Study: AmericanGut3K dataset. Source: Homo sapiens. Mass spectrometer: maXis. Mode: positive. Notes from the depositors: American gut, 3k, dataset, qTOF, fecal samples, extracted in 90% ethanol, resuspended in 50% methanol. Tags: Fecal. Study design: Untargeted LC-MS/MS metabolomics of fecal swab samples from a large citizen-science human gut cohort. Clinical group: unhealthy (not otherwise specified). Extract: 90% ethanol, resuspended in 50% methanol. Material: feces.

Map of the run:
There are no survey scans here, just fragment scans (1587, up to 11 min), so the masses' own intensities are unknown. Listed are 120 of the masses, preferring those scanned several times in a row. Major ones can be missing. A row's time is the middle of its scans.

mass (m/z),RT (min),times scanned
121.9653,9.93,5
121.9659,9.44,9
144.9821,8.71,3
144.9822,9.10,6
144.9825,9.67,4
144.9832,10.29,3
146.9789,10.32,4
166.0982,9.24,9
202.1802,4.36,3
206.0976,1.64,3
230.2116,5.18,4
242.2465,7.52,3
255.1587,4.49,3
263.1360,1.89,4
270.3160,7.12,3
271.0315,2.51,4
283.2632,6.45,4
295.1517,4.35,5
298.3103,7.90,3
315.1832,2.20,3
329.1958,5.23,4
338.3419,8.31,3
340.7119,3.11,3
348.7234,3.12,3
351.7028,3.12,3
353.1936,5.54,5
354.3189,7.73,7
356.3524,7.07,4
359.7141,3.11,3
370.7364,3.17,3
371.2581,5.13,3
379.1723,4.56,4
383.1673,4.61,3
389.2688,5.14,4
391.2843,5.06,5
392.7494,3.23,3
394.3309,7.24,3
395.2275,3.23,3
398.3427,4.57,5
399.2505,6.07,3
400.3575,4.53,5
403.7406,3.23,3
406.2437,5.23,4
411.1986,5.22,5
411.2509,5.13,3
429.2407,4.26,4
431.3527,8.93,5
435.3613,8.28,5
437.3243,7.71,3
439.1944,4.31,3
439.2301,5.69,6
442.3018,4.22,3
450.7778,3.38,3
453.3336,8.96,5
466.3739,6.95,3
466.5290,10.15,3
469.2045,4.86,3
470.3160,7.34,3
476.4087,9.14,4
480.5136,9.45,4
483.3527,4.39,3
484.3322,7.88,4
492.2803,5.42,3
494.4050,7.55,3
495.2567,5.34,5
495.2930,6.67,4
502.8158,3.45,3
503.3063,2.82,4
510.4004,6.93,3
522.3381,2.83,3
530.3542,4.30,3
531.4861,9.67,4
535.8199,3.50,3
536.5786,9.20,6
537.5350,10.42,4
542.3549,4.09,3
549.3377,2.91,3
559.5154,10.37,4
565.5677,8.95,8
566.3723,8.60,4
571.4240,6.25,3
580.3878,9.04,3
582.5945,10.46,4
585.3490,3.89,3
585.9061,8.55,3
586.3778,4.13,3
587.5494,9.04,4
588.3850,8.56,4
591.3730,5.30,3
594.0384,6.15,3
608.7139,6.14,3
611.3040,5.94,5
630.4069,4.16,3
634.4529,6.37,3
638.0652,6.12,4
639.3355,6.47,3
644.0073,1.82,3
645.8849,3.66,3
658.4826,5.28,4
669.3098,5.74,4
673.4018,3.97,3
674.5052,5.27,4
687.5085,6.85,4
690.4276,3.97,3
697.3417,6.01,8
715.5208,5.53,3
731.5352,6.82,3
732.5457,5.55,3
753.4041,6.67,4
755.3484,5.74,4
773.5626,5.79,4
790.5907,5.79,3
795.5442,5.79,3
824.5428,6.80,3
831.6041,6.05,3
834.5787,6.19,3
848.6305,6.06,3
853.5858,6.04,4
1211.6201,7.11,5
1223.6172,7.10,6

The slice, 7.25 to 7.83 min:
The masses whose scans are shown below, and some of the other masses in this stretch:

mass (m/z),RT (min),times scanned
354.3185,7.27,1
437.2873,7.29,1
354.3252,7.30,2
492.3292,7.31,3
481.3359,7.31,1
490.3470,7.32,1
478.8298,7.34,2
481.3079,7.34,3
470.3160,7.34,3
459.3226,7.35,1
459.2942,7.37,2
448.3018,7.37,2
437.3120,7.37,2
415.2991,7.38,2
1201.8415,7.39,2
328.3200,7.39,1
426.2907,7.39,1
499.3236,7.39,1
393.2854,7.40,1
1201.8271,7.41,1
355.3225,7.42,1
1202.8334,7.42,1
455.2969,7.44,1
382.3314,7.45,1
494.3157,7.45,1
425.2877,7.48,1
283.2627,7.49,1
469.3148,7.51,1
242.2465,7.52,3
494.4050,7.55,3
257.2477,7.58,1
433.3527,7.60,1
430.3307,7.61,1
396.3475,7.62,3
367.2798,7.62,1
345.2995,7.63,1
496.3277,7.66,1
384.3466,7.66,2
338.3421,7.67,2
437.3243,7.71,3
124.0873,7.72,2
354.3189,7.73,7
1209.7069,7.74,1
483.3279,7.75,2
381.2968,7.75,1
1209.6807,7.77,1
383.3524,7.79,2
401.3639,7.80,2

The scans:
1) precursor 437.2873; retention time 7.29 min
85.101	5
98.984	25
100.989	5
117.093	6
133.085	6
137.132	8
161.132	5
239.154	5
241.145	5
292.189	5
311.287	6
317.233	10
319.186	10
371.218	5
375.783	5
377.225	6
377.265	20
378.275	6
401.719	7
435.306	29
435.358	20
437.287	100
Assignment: Tentative composition C23H42NaO6+. This scan alone may not settle the call.

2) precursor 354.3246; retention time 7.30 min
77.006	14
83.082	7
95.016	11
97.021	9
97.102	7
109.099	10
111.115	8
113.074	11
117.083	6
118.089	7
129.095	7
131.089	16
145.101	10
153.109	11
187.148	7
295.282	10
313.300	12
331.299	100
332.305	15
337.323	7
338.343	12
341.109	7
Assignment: Fragments with one fitting formula: 145.101 C11H13+, 97.102 C7H13+.

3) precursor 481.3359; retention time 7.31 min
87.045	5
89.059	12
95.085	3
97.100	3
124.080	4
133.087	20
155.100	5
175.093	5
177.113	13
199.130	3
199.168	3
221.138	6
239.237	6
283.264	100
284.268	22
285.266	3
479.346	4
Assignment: Fragments with one fitting formula: 89.059 C4H9O2+, 87.045 C4H7O2+.

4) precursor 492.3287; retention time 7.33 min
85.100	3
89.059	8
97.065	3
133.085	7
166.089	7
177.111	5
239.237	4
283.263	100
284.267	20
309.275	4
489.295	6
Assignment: Tentative composition C28H46NO6+. This scan alone may not settle the call.
Peak formulas, by exact mass: 283.263 C18H35O2+

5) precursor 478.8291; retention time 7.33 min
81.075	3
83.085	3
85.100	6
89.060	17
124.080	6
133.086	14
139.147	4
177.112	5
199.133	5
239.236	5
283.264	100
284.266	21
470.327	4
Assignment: Fragments with one fitting formula: 133.086 C6H13O3+, 89.060 C4H9O2+, 85.100 C6H13+. Commonly read as 89.060 (polyethylene glycol unit), though other structures fit.

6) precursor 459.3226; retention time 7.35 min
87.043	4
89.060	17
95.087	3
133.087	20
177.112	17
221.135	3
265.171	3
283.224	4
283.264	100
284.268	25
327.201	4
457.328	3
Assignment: Tentative composition C27H43N2O4+. This scan alone may not settle the call.
Peak formulas, by exact mass: 283.264 C18H35O2+

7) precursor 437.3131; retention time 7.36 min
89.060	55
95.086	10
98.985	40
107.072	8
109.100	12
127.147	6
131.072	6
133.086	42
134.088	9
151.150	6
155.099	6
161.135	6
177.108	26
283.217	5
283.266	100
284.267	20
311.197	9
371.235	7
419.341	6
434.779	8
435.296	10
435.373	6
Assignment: Fragments with one fitting formula: 127.147 C9H19+, 95.086 C7H11+, 89.060 C4H9O2+. Commonly read as 89.060 (polyethylene glycol unit), though other structures fit.

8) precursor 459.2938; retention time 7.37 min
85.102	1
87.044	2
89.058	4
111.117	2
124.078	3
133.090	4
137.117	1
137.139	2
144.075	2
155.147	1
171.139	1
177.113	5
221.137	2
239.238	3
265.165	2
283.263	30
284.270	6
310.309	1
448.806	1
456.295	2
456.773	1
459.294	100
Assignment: Tentative composition C24H43O8+. This scan alone may not settle the call.
Peak formulas, by exact mass: 87.044 C4H7O2+ | 111.117 C8H15+ | 221.137 C10H21O5+ | 239.238 C16H31O+ | 265.165 C12H25O6+ | 283.263 C18H35O2+ | 459.294 C24H43O8+ precursor

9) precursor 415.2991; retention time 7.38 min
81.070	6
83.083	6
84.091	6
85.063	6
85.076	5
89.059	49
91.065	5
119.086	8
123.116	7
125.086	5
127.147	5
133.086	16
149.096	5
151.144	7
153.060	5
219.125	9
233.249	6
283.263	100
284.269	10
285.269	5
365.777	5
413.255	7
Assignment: Fragments with one fitting formula: 127.147 C9H19+, 123.116 C9H15+, 119.086 C9H11+, 89.059 C4H9O2+, 85.076 C4H9N2+, 81.070 C6H9+. Commonly read as 89.059 (polyethylene glycol unit), though other structures fit.

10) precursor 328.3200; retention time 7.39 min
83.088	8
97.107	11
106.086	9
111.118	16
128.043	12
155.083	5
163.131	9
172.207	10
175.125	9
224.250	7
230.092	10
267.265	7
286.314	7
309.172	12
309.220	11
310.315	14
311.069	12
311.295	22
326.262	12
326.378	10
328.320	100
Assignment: Composition C20H42NO2+; not identified further.

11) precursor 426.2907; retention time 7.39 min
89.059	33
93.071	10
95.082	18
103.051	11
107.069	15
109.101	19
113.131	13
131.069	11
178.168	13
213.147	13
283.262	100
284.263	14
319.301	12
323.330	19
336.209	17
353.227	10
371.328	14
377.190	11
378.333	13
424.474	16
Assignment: Fragments with one fitting formula: 113.131 C8H17+, 109.101 C8H13+, 89.059 C4H9O2+. Commonly read as 89.059 (polyethylene glycol unit), though other structures fit.

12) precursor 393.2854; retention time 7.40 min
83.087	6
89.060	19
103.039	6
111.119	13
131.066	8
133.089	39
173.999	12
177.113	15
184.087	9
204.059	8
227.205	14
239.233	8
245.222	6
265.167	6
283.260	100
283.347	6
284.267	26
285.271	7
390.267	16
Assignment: Fragments with one fitting formula: 103.039 C4H7O3+, 89.060 C4H9O2+. Commonly read as 89.060 (polyethylene glycol unit), though other structures fit.

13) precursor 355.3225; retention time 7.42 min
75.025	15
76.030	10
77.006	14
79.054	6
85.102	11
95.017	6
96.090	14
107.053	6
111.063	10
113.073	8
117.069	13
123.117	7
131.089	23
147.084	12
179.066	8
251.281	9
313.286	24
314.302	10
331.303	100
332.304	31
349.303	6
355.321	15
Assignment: Fragments with one fitting formula: 123.117 C9H15+, 85.102 C6H13+, 79.054 C6H7+.

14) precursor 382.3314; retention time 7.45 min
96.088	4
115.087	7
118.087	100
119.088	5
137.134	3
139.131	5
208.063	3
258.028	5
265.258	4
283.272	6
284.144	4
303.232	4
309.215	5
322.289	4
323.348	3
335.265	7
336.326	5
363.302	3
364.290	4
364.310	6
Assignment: Tentatively the lipid FA 18:1 amide of valine (C23H43NO3, [M+H]+). This scan alone may not settle the call.
Peak formulas, by exact mass: 118.087 C5H12NO2+ | 336.326 C22H42NO+ (loss of CH2O2)

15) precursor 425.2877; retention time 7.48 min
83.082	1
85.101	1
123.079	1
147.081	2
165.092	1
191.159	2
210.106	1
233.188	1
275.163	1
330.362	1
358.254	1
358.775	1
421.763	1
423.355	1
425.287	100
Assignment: Tentative composition C22H42NaO6+. This scan alone may not settle the call.

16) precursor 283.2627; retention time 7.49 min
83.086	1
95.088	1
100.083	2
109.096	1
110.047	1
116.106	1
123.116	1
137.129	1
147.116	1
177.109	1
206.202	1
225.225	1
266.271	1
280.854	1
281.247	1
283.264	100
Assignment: C18H35O2+; most likely C18H34O2 as [M+H]+. No structure assigned.

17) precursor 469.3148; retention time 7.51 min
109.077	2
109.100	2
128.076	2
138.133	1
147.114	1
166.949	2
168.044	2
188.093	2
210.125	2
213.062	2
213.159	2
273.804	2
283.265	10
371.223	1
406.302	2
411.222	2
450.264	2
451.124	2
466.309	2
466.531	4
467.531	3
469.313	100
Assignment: Tentative composition C26H45O7+. This scan alone may not settle the call.

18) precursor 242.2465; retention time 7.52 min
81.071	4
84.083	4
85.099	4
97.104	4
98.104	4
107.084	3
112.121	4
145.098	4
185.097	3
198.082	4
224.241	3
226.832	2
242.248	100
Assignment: Tentative composition C15H32NO+. This scan alone may not settle the call.

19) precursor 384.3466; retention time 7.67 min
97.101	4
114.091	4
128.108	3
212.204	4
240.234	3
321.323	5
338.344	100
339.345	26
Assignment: Tentative composition C23H46NO3+. This scan alone may not settle the call.

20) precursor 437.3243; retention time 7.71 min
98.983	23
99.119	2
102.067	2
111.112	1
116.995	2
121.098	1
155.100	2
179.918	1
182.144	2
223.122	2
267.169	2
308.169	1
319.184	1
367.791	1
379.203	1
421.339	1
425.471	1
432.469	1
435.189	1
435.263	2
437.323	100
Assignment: Tentative composition C24H46NaO5+. Another ion of the same compound would help confirm this.

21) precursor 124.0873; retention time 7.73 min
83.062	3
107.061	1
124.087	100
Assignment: Tentative composition C6H10N3+. This scan alone may not settle the call.

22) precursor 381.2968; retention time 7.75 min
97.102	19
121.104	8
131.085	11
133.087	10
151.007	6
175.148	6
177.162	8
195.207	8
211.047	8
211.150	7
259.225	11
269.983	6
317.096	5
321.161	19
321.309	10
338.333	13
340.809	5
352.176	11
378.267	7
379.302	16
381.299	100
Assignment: Tentative composition C21H42NaO4+. This scan alone may not settle the call.

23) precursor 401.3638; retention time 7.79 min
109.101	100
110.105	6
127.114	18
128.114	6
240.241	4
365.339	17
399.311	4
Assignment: Tentative composition C24H49O4+. Another ion of the same compound would help confirm this.
Peak formulas, by exact mass: 109.101 C8H13+ | 365.339 C24H45O2+ (loss of 2 H2O)

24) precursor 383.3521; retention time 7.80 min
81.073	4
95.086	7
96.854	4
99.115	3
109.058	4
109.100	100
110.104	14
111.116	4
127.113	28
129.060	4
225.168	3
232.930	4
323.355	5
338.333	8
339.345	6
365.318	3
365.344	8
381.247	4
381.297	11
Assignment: Composition C24H47O3+; not identified further. This scan alone may not settle the call.

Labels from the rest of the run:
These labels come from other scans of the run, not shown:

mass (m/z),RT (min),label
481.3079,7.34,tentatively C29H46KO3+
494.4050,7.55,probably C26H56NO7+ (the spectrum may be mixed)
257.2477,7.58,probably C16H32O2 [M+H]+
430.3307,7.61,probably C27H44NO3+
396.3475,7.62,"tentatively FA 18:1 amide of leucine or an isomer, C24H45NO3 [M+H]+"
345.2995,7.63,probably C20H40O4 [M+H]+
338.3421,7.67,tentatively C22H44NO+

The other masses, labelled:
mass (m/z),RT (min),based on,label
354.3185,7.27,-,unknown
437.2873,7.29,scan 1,tentatively C23H42NaO6+
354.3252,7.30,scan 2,unknown
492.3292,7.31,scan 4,tentatively C28H46NO6+
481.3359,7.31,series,"probably a PEG-type polymer or detergent, in a series 44.026 Da apart in neutral mass"
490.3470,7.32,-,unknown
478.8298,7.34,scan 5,unknown
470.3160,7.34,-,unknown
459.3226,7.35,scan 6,tentatively C27H43N2O4+
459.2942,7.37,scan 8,tentatively C24H43O8+
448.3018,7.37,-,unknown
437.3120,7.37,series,"probably a PEG-type polymer or detergent, in a series 44.026 Da apart in neutral mass"
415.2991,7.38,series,"probably a PEG-type polymer or detergent, in a series 44.026 Da apart in neutral mass"
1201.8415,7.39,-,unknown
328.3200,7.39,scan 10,probably C20H42NO2+
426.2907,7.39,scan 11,unknown
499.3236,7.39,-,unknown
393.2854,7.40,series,"probably a PEG-type polymer or detergent, in a series 44.026 Da apart in neutral mass"
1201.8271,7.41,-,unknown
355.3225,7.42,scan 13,unknown
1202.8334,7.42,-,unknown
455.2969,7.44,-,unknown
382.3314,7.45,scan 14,"tentatively FA 18:1 amide of valine, C23H43NO3 [M+H]+"
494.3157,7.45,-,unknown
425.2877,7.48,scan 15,tentatively C22H42NaO6+
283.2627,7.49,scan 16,probably C18H34O2 [M+H]+
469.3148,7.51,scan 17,tentatively C26H45O7+
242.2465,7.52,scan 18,tentatively C15H32NO+
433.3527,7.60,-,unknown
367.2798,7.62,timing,probably [M+Na]+ of the molecule that gives 345.2995 (C20H40O4)
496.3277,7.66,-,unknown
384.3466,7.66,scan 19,tentatively C23H46NO3+
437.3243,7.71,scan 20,tentatively C24H46NaO5+
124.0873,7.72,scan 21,tentatively C6H10N3+
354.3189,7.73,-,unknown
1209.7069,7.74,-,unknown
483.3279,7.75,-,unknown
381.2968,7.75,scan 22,tentatively C21H42NaO4+
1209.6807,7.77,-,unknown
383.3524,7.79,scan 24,probably C24H47O3+
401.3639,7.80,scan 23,tentatively C24H49O4+

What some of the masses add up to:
- At 7.63 min, 2 masses probably come from one molecule, C20H40O4: 345.2995 [M+H]+ and 367.2798 [M+Na]+.